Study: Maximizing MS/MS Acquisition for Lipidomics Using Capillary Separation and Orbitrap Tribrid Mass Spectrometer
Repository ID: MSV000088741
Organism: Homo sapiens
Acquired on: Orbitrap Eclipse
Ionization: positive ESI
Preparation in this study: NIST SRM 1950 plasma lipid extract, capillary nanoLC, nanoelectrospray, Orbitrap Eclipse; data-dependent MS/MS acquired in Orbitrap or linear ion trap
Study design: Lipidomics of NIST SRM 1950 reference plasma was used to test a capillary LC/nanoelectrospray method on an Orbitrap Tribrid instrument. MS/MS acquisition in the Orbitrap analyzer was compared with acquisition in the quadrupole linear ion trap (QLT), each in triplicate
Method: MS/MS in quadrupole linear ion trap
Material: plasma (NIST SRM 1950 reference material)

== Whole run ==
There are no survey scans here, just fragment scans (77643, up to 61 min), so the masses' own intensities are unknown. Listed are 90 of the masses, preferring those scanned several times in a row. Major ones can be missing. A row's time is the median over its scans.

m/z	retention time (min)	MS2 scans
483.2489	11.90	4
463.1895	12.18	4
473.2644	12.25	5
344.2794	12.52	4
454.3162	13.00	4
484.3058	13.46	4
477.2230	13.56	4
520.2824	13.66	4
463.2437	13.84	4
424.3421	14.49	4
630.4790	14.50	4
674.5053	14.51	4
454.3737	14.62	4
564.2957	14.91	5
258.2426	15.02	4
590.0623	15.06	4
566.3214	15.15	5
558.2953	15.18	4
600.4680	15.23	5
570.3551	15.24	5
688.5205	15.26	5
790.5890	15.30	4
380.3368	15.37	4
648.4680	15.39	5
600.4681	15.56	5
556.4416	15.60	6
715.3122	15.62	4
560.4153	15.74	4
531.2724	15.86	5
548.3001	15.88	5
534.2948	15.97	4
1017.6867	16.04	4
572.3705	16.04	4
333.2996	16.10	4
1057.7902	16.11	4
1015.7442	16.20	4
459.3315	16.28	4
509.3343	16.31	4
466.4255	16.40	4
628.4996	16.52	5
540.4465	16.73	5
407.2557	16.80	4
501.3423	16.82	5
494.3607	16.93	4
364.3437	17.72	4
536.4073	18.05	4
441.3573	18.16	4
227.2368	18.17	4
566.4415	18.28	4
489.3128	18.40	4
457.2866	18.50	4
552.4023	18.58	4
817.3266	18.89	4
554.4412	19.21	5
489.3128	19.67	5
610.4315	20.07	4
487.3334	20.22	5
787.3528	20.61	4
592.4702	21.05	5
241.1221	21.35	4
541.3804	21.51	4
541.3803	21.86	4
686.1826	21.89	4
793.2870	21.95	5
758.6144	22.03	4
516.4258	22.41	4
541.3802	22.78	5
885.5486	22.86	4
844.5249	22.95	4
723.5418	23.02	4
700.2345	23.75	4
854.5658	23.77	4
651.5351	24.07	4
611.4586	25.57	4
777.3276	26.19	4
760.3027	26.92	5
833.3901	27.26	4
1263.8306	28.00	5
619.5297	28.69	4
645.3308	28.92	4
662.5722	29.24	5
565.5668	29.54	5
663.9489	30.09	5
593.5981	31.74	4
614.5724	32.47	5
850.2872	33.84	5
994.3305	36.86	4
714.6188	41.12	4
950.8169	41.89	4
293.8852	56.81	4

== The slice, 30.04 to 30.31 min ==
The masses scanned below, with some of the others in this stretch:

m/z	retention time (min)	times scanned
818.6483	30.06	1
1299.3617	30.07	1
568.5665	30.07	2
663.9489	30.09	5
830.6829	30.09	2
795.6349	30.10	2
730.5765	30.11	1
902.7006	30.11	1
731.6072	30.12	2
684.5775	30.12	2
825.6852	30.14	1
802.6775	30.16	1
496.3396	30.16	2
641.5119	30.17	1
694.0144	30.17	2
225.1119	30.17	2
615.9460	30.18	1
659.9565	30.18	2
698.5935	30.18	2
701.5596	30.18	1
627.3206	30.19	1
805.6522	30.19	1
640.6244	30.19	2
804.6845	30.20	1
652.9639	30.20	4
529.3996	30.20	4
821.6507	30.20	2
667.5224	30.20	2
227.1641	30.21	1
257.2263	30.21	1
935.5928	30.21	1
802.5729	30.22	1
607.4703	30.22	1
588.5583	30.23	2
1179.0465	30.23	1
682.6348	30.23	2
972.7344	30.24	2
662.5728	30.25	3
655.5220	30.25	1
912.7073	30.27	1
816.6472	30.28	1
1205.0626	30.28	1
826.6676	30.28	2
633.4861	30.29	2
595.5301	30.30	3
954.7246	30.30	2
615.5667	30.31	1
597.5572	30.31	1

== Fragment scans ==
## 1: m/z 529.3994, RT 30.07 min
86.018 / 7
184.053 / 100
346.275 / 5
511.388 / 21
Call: Tentative composition C32H53N2O4+. This scan alone may not settle the call.

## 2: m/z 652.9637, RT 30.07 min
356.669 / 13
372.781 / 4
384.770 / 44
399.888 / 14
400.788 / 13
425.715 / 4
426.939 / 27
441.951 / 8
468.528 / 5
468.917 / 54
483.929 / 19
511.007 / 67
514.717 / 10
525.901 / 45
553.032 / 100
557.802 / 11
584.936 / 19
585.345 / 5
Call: Likely inorganic or metal-containing ion.

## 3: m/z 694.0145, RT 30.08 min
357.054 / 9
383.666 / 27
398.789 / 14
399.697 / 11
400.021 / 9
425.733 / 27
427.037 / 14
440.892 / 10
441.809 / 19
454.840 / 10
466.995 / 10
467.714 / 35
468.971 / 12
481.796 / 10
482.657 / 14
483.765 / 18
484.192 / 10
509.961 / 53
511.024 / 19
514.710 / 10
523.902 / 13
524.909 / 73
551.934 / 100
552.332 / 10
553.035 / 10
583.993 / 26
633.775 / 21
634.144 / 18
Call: Likely inorganic or metal-containing ion.

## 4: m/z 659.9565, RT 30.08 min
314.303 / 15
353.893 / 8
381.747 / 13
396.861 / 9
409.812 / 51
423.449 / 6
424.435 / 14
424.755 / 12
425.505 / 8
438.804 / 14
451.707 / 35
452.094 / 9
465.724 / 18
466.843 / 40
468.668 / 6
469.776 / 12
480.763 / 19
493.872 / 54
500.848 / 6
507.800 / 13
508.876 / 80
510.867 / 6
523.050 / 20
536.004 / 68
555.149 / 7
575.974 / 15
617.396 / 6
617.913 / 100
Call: Likely inorganic or metal-containing ion.

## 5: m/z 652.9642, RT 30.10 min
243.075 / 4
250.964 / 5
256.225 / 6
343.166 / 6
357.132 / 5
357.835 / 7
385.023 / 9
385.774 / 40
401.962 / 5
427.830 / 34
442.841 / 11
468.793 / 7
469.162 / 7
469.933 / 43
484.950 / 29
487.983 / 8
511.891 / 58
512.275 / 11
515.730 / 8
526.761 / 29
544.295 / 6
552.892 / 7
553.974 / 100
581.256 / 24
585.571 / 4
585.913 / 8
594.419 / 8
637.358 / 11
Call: Likely inorganic or metal-containing ion.

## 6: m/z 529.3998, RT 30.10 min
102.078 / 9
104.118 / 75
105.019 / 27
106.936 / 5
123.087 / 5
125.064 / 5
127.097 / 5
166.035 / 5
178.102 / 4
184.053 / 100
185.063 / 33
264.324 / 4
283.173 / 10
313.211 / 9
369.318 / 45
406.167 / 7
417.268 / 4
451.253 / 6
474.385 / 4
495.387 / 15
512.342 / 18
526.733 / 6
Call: Tentative composition C32H53N2O4+. This scan alone may not settle the call.

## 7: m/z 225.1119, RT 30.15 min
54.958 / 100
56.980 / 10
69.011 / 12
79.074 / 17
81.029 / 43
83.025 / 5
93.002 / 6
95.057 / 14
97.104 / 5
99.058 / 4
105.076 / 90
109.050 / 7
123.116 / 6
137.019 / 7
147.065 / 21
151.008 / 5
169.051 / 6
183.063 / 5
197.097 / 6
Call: The ion is C12H17O4+. This scan alone may not settle the call.

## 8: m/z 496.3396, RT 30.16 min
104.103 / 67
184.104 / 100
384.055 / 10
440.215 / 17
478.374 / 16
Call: Tentative composition C24H51NO7P+. This scan alone may not settle the call. Some main peaks are unassigned, so the spectrum may be mixed.

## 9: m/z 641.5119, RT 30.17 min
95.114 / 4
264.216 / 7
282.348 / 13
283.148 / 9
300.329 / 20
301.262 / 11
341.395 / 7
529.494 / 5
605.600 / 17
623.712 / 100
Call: The ion is C39H70NaO5+. This ion alone may not settle the call. Some main peaks are unassigned, so the spectrum may be mixed.

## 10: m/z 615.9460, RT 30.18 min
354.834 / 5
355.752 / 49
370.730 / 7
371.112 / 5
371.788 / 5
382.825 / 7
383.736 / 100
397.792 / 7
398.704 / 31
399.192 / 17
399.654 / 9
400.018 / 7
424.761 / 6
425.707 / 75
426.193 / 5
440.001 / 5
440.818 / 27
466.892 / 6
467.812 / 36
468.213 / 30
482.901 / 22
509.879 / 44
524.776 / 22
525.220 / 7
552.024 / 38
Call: Likely inorganic or metal-containing ion.

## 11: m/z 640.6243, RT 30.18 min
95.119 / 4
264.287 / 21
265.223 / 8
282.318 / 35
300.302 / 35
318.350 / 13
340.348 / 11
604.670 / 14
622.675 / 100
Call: Tentative composition C40H82NO4+. Some main peaks are unassigned, so the spectrum may be mixed.

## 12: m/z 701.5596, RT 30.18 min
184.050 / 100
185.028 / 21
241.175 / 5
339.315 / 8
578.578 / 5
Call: Tentative composition C39H78N2O6P+. This scan alone may not settle the call.

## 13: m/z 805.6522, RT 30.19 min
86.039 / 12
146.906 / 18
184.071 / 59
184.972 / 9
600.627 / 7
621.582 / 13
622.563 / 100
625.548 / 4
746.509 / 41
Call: Tentative composition C45H91NO8P+. What was isolated is the M+1 isotope of that ion.

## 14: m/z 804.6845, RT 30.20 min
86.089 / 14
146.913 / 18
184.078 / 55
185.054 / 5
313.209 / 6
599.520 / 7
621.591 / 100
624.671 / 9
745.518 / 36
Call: Tentative composition C46H95NO7P+.

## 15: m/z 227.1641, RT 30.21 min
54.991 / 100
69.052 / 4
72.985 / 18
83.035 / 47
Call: Tentative composition C13H23O3+. This spectrum alone may not be enough to confirm it. Some main peaks are unassigned, so the spectrum may be mixed.

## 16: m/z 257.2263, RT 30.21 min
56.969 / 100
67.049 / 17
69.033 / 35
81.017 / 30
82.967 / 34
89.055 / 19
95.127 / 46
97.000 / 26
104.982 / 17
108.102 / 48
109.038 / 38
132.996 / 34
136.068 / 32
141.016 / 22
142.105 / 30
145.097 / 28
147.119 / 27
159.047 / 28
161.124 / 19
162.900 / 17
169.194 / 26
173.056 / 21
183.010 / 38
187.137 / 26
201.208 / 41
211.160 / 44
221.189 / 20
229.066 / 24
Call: Not annotated.

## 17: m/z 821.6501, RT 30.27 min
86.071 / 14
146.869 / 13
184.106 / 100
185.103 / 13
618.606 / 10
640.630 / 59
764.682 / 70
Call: The ion is C46H91N2NaO6P+. This scan alone may not settle the call.

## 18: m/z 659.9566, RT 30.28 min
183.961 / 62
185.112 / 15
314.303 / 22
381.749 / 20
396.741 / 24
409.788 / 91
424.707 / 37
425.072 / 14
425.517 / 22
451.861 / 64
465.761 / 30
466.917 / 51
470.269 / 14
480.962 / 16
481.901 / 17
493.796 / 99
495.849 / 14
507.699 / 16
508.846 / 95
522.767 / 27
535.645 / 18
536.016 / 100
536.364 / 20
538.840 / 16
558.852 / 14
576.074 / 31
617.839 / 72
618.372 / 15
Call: Likely inorganic or metal-containing ion.

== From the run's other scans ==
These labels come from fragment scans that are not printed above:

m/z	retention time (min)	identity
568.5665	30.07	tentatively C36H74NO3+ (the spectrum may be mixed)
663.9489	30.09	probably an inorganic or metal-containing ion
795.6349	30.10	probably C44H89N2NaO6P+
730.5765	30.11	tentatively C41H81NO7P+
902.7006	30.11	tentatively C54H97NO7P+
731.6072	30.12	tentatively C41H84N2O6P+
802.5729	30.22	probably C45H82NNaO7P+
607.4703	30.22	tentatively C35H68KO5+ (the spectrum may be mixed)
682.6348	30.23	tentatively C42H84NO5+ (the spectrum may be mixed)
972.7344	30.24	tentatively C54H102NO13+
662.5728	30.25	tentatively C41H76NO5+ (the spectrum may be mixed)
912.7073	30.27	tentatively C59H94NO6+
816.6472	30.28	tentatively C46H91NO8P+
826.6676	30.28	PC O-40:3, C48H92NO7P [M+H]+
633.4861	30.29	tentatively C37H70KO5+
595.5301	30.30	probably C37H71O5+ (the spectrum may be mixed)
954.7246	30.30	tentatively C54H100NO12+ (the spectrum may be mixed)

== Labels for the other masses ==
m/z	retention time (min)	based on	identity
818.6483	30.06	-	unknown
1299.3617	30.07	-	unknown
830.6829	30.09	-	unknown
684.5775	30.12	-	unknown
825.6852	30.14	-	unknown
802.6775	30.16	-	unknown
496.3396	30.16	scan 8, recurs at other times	tentatively C24H51NO7P+ (the spectrum may be mixed) (perhaps background, or a peak's tail)
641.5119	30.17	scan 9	probably C39H70NaO5+ (the spectrum may be mixed)
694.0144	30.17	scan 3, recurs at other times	probably an inorganic or metal-containing ion (perhaps background, or a peak's tail)
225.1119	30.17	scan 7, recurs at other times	probably C12H17O4+ (perhaps background, or a peak's tail)
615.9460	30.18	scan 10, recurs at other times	probably an inorganic or metal-containing ion (perhaps background, or a peak's tail)
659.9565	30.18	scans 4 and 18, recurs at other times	probably an inorganic or metal-containing ion (perhaps background, or a peak's tail)
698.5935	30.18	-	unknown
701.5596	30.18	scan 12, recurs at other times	tentatively C39H78N2O6P+ (perhaps background, or a peak's tail)
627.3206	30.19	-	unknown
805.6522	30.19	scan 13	perhaps an isotope peak of C45H91NO8P+
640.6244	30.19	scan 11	tentatively C40H82NO4+ (the spectrum may be mixed)
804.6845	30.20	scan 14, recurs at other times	tentatively C46H95NO7P+ (perhaps background, or a peak's tail)
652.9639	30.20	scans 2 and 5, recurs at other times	probably an inorganic or metal-containing ion (perhaps background, or a peak's tail)
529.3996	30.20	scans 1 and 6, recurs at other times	tentatively C32H53N2O4+ (perhaps background, or a peak's tail)
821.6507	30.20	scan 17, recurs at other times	probably C46H91N2NaO6P+ (perhaps background, or a peak's tail)
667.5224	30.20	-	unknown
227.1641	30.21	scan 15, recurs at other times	tentatively C13H23O3+ (the spectrum may be mixed) (perhaps background, or a peak's tail)
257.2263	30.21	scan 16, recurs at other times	unknown (perhaps background, or a peak's tail)
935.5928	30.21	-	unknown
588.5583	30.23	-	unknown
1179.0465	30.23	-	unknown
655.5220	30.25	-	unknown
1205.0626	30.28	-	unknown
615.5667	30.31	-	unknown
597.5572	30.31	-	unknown